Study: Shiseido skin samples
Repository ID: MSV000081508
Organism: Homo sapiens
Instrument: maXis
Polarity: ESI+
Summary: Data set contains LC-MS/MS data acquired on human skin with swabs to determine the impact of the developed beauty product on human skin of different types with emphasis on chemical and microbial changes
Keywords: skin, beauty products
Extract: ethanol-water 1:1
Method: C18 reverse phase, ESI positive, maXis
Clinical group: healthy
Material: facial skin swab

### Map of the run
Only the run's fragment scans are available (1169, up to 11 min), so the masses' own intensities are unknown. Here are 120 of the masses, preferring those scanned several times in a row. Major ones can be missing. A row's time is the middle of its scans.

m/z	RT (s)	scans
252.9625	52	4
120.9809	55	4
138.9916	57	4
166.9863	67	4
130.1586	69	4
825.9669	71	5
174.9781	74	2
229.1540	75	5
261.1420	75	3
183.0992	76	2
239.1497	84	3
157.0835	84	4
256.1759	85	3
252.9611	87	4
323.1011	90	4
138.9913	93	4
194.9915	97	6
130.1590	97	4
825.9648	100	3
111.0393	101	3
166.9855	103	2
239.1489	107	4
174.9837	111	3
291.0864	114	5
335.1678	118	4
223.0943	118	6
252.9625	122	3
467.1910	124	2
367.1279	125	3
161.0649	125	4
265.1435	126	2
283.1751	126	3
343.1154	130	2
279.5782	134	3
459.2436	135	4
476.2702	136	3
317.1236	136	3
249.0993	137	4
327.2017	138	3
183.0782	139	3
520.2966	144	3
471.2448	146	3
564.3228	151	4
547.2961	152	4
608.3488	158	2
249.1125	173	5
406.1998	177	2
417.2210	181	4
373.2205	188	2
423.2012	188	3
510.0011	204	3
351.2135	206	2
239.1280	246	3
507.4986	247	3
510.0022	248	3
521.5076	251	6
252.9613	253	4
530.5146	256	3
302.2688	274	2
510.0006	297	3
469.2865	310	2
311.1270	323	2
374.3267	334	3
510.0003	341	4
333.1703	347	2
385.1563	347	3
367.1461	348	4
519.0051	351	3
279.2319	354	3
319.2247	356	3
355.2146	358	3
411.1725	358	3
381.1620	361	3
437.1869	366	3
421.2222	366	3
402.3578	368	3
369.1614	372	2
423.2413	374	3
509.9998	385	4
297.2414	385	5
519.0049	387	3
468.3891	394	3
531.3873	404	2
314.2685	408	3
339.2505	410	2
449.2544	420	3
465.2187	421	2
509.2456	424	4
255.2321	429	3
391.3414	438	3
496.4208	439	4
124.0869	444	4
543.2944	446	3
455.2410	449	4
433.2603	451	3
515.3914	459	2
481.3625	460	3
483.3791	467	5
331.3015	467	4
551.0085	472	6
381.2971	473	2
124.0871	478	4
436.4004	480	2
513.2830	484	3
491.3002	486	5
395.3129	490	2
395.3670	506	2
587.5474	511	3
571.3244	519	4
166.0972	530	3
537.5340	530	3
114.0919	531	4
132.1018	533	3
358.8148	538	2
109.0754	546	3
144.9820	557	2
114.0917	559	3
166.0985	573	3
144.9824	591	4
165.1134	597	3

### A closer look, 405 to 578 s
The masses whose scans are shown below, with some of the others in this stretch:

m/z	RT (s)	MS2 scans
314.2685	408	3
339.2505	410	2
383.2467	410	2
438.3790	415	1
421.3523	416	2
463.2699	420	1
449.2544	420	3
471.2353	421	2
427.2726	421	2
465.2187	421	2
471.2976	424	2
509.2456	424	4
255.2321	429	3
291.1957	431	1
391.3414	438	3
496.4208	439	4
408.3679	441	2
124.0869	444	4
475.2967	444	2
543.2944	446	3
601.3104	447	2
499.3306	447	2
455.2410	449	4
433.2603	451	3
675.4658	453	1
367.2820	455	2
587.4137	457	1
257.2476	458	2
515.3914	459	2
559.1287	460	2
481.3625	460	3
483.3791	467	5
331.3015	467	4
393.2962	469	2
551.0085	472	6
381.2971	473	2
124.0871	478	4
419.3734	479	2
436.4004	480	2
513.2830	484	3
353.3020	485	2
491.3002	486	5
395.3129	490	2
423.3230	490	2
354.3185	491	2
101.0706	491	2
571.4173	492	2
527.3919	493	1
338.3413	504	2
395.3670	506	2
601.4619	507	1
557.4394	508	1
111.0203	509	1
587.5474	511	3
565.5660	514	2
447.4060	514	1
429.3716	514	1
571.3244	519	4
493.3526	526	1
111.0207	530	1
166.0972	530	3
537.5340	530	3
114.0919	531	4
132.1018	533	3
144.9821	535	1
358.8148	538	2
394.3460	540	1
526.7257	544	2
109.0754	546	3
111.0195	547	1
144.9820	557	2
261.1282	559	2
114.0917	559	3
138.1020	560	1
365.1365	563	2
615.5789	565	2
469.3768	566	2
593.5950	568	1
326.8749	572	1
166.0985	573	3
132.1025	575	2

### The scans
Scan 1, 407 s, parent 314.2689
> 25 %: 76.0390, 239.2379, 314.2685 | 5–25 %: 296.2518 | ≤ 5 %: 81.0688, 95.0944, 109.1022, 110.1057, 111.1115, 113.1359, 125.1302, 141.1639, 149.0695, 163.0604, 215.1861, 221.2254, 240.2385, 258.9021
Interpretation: Level 3: C18H35NO3 | [M+H]+ | N-palmitoylglycine or isomer | CCCCCCCCCCCCCCCC(=O)NCC(=O)O Branching and double-bond position are not determined by this spectrum.
Peak formulas, by exact mass: m/z 76.0390 C2H6NO2+; m/z 81.0688 C6H9+; m/z 109.1022 C8H13+; m/z 221.2254 C16H29+ (loss of C2H7NO3); m/z 239.2379 C16H31O+ (loss of C2H5NO2); m/z 314.2685 C18H36NO3+ precursor

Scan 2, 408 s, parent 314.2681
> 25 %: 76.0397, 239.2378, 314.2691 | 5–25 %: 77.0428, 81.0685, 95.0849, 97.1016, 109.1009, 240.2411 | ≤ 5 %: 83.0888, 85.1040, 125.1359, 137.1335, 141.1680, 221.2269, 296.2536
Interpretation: Neutral formula C18H35NO3 ([M+H]+); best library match N-palmitoylglycine, SMILES CCCCCCCCCCCCCCCC(=O)NCC(=O)O. Chain isomers are possible.
Peak formulas, by exact mass: m/z 76.0397 C2H6NO2+; m/z 81.0685 C6H9+; m/z 95.0849 C7H11+; m/z 97.1016 C7H13+; m/z 109.1009 C8H13+; m/z 137.1335 C10H17+; m/z 221.2269 C16H29+ (loss of C2H7NO3); m/z 239.2378 C16H31O+ (loss of C2H5NO2); m/z 314.2691 C18H36NO3+ precursor

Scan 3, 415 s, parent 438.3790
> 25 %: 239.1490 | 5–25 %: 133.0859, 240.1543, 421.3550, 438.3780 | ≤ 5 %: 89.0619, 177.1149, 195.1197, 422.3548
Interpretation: C23H52NO6+; most likely C23H48O6 as [M+NH4]+. No structure assigned. (p = 0.93).
Peak formulas, by exact mass: m/z 239.1490 C10H23O6+; m/z 421.3550 C23H49O6+ (loss of NH3); m/z 438.3780 C23H52NO6+ precursor
Candidates for C23H48O6 [M+NH4]+, with the chance of each: 2-[2-[2-[2-(2-tridecoxyethoxy)ethoxy]ethoxy]ethoxy]ethanol, CCCCCCCCCCCCCOCCOCCOCCOCCOCCO (0.16); CCCCCCCCCCCC(C)OCCOCCOCCOCCOCCO (in silico) (0.12); something else (0.72)

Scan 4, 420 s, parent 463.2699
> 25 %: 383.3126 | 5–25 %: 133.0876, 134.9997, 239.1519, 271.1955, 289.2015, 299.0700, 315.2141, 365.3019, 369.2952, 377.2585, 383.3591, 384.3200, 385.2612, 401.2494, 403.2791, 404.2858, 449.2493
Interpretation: Best ion formula, uncertain: C21H44NaO7S+. (p = 0.58).
Peak formulas, by exact mass: m/z 133.0876 C6H13O3+; m/z 239.1519 C10H23O6+; m/z 365.3019 C21H42NaO3+ (loss of H2O4S); m/z 369.2952 C20H42NaO4+ (loss of CH2O3S); m/z 383.3126 C21H44NaO4+ (loss of SO3); m/z 401.2494 C19H38NaO7+ (loss of C2H6S)
Candidates for C21H44O7S [M+Na]+, with the chance of each: 2-[2-(2-pentadecoxyethoxy)ethoxy]ethyl hydrogen sulfate, CCCCCCCCCCCCCCCOCCOCCOCCOS(=O)(=O)O (0.38); something else (0.62)

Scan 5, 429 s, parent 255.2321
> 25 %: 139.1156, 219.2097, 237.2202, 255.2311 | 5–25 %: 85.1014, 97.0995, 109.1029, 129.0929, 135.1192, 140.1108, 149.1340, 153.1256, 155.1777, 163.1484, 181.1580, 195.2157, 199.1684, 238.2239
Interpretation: Composition C16H31O2+; not identified further. (p = 1.00).
Peak formulas, by exact mass: m/z 85.1014 C6H13+; m/z 97.0995 C7H13+; m/z 109.1029 C8H13+; m/z 129.0929 C7H13O2+; m/z 155.1777 C11H23+; m/z 181.1580 C12H21O+ (loss of C4H10O); m/z 199.1684 C12H23O2+ (loss of C4H8); m/z 219.2097 C16H27+ (loss of 2 H2O); m/z 237.2202 C16H29O+ (loss of H2O); m/z 255.2311 C16H31O2+ precursor

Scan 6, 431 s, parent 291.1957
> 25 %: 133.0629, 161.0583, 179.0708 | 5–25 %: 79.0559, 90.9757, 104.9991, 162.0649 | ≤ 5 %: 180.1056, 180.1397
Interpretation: [M+H]+ of C18H26O3: Octinoxate, CCCCC(CC)COC(=O)C=Cc1ccc(OC)cc1. (p = 0.97).
Peak formulas, by exact mass: m/z 79.0559 C6H7+; m/z 161.0583 C10H9O2+ (piece *C(=O)C=Cc1ccc(OC)cc1); m/z 179.0708 C10H11O3+ (piece *OC(=O)C=Cc1ccc(OC)cc1)
Candidates for C18H26O3 [M+H]+, with the chance of each: Octinoxate, CCCCC(CC)COC(=O)C=Cc1ccc(OC)cc1 (0.97); something else (0.03)

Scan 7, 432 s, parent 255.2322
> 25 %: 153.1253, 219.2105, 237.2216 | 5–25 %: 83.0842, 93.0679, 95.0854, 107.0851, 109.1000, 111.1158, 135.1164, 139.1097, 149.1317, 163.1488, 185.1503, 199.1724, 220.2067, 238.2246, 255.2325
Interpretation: Composition C16H31O2+; not identified further. (p = 1.00).
Peak formulas, by exact mass: m/z 83.0842 C6H11+; m/z 95.0854 C7H11+; m/z 107.0851 C8H11+; m/z 109.1000 C8H13+; m/z 111.1158 C8H15+; m/z 135.1164 C10H15+; m/z 219.2105 C16H27+ (loss of 2 H2O); m/z 237.2216 C16H29O+ (loss of H2O); m/z 255.2325 C16H31O2+ precursor

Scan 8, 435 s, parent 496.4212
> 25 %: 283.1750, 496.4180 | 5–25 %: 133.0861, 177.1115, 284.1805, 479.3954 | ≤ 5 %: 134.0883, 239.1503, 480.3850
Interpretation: C26H58NO7+; most likely C26H54O7 as [M+NH4]+. No structure assigned. (p = 0.95).
Peak formulas, by exact mass: m/z 239.1503 C10H23O6+; m/z 283.1750 C12H27O7+; m/z 479.3954 C26H55O7+ (loss of NH3); m/z 480.3850 C25H54NO7+ (loss of CH4); m/z 496.4180 C26H58NO7+ precursor
Candidates for C26H54O7 [M+NH4]+, with the chance of each: 3,6,9,12,15,18-Hexaoxadotriacontan-1-ol, CCCCCCCCCCCCCCOCCOCCOCCOCCOCCOCCO (0.28); CCCCCCCCCCCCC(C)OCCOCCOCCOCCOCCOCCO (in silico) (0.05); something else (0.67)

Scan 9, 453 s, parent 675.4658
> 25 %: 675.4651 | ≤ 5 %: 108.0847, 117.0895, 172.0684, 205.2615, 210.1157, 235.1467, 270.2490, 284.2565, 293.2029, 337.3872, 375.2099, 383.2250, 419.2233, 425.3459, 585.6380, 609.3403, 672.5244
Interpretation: Best ion formula, uncertain: C34H68NaO11+. This ion alone may not settle the call.

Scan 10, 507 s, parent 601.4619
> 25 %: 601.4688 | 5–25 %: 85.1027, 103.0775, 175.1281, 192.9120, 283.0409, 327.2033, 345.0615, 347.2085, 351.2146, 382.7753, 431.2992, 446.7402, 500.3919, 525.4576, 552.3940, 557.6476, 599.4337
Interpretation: Best ion formula, uncertain: C32H66NaO8+. This ion alone may not settle the call.

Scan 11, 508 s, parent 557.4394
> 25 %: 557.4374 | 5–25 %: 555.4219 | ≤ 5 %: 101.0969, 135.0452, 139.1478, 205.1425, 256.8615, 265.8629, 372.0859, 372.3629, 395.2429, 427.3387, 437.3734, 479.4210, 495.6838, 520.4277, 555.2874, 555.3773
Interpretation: Best ion formula, uncertain: C30H62NaO7+. This ion alone may not settle the call.

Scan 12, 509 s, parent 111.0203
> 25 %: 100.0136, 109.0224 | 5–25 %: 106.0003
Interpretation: Best ion formula, uncertain: C2H8O3P+. Some main peaks are unassigned, so the spectrum may be mixed.

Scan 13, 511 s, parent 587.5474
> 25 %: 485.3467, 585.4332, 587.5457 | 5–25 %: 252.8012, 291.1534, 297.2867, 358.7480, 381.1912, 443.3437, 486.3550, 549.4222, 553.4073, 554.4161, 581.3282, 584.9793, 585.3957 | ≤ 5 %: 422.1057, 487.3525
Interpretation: Composition C36H72N2NaO2+; not identified further. This ion alone may not settle the call.

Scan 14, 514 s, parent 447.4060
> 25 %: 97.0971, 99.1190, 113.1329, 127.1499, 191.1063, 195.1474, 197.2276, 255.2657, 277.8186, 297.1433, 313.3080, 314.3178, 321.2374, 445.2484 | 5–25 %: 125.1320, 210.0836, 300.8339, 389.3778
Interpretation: Best ion formula, uncertain: C26H55O5+. This ion alone may not settle the call.

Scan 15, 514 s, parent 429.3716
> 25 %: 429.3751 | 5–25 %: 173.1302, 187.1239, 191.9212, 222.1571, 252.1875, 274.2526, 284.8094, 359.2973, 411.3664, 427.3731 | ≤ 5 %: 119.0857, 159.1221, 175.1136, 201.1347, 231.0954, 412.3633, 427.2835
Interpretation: Best ion formula, uncertain: C29H49O2+.

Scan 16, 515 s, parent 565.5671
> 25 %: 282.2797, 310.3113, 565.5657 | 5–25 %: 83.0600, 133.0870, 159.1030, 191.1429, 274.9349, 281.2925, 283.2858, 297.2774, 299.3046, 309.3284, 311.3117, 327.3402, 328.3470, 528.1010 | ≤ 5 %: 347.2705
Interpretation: [M+H]+ of C36H72N2O2; probably N-[2-(hexadecanoylamino)ethyl]octadecanamide, CCCCCCCCCCCCCCCCCC(=O)NCCNC(=O)CCCCCCCCCCCCCCC or a near isomer. (p = 0.71).
Peak formulas, by exact mass: m/z 83.0600 C4H7N2+; m/z 191.1429 C13H19O+; m/z 281.2925 C18H37N2+; m/z 282.2797 C18H36NO+; m/z 297.2774 C19H37O2+; m/z 299.3046 C18H39N2O+; m/z 309.3284 C20H41N2+; m/z 310.3113 C20H40NO+; m/z 327.3402 C20H43N2O+; m/z 565.5657 C36H73N2O2+ precursor

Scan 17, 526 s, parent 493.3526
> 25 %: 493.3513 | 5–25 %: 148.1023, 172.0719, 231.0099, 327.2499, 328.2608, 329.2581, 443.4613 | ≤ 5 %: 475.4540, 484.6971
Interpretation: Best ion formula, uncertain: C27H50NaO6+.

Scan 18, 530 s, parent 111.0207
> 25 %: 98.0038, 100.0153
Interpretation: Best ion formula, uncertain: C2H8O3P+. A better scan would help confirm this.

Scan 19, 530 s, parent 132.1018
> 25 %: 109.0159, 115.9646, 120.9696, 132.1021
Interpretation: Composition C6H14NO2+; not identified further. Some main peaks are unassigned, so the spectrum may be mixed.

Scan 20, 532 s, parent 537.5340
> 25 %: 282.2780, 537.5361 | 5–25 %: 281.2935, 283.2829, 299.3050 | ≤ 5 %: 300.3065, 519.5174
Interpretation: [M+H]+ of C34H68N2O2; a weak lead is N-[2-(hexadecanoylamino)ethyl]hexadecanamide, CCCCCCCCCCCCCCCC(=O)NCCNC(=O)CCCCCCCCCCCCCCC or something close to it. (p = 0.67).
Peak formulas, by exact mass: m/z 281.2935 C18H37N2+; m/z 282.2780 C18H36NO+; m/z 299.3050 C18H39N2O+; m/z 537.5361 C34H69N2O2+ precursor

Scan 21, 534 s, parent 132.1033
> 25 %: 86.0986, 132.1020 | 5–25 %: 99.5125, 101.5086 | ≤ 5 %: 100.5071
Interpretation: Composition C6H14NO2+; not identified further. A better scan would help confirm this.

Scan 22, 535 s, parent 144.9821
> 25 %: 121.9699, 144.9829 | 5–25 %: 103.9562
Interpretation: Composition C5H2N2NaS+; not identified further. A better scan would help confirm this. Some main peaks are unassigned, so the spectrum may be mixed.

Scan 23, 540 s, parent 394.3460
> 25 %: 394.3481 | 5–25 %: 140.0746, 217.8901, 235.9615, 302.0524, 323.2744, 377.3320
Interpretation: Composition C28H44N+; not identified further. A better scan would help confirm this.

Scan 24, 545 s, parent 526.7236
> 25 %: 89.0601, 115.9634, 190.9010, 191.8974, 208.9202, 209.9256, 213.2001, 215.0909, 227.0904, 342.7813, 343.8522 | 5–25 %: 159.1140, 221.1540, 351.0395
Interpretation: Reads as inorganic or metal-containing ion. A better scan would help confirm this. (p = 0.72)

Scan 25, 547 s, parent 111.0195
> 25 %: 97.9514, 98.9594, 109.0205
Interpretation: Best ion formula, uncertain: C2H8O3P+. A better scan would help confirm this.

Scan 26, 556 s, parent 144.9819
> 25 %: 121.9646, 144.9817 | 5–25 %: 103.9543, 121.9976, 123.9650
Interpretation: Reads as inorganic or metal-containing ion. (p = 0.80)

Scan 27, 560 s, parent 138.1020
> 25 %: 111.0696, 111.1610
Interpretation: Best ion formula, uncertain: C7H12N3+. A better scan would help confirm this.

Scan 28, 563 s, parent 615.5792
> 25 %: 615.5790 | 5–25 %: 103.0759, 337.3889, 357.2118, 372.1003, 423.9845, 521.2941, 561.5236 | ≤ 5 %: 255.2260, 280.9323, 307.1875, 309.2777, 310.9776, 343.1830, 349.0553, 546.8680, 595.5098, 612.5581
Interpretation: Best ion formula, uncertain: C38H76N2NaO2+. This ion alone may not settle the call.

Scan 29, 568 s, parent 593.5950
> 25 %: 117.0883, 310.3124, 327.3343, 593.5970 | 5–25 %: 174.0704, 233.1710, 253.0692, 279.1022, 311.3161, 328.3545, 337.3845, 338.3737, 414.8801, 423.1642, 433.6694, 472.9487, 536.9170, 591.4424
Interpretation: Best ion formula, uncertain: C38H77N2O2+. (p = 0.53).
Peak formulas, by exact mass: m/z 310.3124 C20H40NO+; m/z 327.3343 C20H43N2O+; m/z 328.3545 C21H46NO+; m/z 337.3845 C24H49+; m/z 593.5970 C38H77N2O2+ precursor
Candidates for C38H76N2O2 [M+H]+, with the chance of each: CCCCCCCCCCCCCCCCCC(=O)NCCNC(=O)CCCCCCCCCCCCCCCCC (0.45); something else (0.55)

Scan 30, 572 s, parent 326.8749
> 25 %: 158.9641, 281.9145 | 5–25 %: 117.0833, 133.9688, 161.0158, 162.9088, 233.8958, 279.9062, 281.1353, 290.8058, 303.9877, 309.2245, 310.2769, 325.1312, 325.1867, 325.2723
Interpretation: Reads as inorganic or metal-containing ion. A better scan would help confirm this. (p = 0.62)

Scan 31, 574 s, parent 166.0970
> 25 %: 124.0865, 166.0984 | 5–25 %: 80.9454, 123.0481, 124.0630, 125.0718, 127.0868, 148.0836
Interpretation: Composition C8H12N3O+; not identified further. (p = 0.92). Class: Organonitrogen compounds. A better scan would help confirm this.
Peak formulas, by exact mass: m/z 124.0865 C6H10N3+ (loss of C2H2O); m/z 125.0718 C6H9N2O+ (loss of C2H3N); m/z 127.0868 C6H11N2O+ (loss of C2HN); m/z 166.0984 C8H12N3O+ precursor

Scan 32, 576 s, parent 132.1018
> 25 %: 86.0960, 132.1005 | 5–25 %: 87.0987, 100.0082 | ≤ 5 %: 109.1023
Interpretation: C6H14NO2+; most likely C6H13NO2 as [M+H]+. No structure assigned. (p = 0.94). Class: Carboxylic acids and derivatives.
Peak formulas, by exact mass: m/z 86.0960 C5H12N+ (loss of CH2O2); m/z 132.1005 C6H14NO2+ precursor
Candidates for C6H13NO2 [M+H]+, with the chance of each: Leucine, CC(C)CC(N)C(=O)O (0.30); Isoleucine, CCC(C)C(N)C(=O)O (0.04); something else (0.66)

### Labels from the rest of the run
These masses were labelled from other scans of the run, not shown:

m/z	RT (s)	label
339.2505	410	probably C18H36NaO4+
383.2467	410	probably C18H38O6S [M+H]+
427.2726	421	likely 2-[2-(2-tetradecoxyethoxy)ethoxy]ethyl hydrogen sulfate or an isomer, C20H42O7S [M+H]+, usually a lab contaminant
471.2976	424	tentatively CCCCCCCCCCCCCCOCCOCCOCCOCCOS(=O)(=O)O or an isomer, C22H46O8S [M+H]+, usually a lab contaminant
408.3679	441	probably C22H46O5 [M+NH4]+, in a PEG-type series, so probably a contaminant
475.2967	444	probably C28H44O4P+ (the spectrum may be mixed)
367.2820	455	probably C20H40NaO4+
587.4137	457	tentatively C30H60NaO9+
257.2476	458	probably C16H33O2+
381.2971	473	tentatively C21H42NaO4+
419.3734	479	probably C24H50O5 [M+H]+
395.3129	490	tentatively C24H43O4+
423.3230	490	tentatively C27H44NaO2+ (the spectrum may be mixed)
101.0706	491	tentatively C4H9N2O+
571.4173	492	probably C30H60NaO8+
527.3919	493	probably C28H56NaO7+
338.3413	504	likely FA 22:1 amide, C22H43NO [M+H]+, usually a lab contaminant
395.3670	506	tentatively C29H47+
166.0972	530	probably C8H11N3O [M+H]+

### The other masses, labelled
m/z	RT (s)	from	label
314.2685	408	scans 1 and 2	putatively N-palmitoylglycine or an isomer, C18H35NO3 [M+H]+
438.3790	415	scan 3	probably C23H48O6 [M+NH4]+
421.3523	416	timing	probably [M+H]+ of the molecule that gives 438.3790 (C23H48O6)
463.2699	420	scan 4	tentatively C21H44NaO7S+
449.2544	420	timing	probably [M+Na]+ of the molecule that gives 427.2726 (C20H42O7S), usually a lab contaminant
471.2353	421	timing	probably [M+2Na-H]+ of the molecule that gives 427.2726 (C20H42O7S), usually a lab contaminant
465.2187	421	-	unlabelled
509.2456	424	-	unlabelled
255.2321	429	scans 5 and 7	C16H31O2+
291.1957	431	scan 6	Octinoxate, C18H26O3 [M+H]+, usually a lab contaminant
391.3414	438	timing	probably [M+H]+ of the molecule that gives 408.3679 (C22H46O5), in a PEG-type series, so probably a contaminant
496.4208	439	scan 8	probably C26H54O7 [M+NH4]+, in a PEG-type series, so probably a contaminant
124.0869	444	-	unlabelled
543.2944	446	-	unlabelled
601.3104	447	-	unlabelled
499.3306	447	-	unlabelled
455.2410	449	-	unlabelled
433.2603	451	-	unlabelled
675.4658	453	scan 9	tentatively C34H68NaO11+
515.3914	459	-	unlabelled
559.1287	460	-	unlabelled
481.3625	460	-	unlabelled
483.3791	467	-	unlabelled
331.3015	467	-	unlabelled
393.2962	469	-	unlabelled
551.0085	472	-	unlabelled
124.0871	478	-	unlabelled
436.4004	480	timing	probably [M+NH4]+ of the molecule that gives 419.3734 (C24H50O5)
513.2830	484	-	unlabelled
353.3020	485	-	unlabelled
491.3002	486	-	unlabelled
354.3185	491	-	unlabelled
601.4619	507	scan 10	tentatively C32H66NaO8+
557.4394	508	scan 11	tentatively C30H62NaO7+
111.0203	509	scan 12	tentatively C2H8O3P+ (the spectrum may be mixed)
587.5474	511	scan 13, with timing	probably [M+Na]+ of the molecule that gives 565.5660 (likely N-[2-(hexadecanoylamino)ethyl]octadecanamide or an isomer), usually a lab contaminant
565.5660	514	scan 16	likely N-[2-(hexadecanoylamino)ethyl]octadecanamide or an isomer, C36H72N2O2 [M+H]+, usually a lab contaminant
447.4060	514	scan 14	tentatively C26H55O5+
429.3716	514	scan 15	tentatively C29H49O2+
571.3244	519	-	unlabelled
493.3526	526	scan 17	tentatively C27H50NaO6+
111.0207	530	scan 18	tentatively C2H8O3P+
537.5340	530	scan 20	tentatively N-[2-(hexadecanoylamino)ethyl]hexadecanamide or an isomer, C34H68N2O2 [M+H]+, usually a lab contaminant
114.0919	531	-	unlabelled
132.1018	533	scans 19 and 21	probably C6H14NO2+ (the spectrum may be mixed)
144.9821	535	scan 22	probably C5H2N2NaS+ (the spectrum may be mixed)
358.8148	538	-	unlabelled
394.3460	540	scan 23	probably C28H44N+
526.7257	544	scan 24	probably an inorganic or metal-containing ion
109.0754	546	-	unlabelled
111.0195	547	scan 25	tentatively C2H8O3P+
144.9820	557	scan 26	probably an inorganic or metal-containing ion
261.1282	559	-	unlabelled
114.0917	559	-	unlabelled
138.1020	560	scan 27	tentatively C7H12N3+
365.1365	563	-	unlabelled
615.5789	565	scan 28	tentatively C38H76N2NaO2+
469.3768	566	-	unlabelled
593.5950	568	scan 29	tentatively C38H77N2O2+
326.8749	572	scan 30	probably an inorganic or metal-containing ion
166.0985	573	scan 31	probably C8H12N3O+
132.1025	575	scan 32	probably C6H13NO2 [M+H]+

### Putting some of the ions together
- At 415 s, 2 masses probably come from one molecule, C23H48O6: 438.3790 [M+NH4]+ and 421.3523 [M+H]+.
- At 421 s, 3 masses probably come from one molecule, likely 2-[2-(2-tetradecoxyethoxy)ethoxy]ethyl hydrogen sulfate or an isomer (C20H42O7S), usually a lab contaminant: 427.2726 [M+H]+, 449.2544 [M+Na]+ and 471.2353 [M+2Na-H]+.
- At 441 s, 2 masses probably come from one molecule, C22H46O5, in a PEG-type series, so probably a contaminant: 408.3679 [M+NH4]+ and 391.3414 [M+H]+.
- At 479 s, 2 masses probably come from one molecule, C24H50O5: 419.3734 [M+H]+ and 436.4004 [M+NH4]+.
- At 514 s, 2 masses probably come from one molecule, likely N-[2-(hexadecanoylamino)ethyl]octadecanamide or an isomer (C36H72N2O2), usually a lab contaminant: 565.5660 [M+H]+ and 587.5474 [M+Na]+.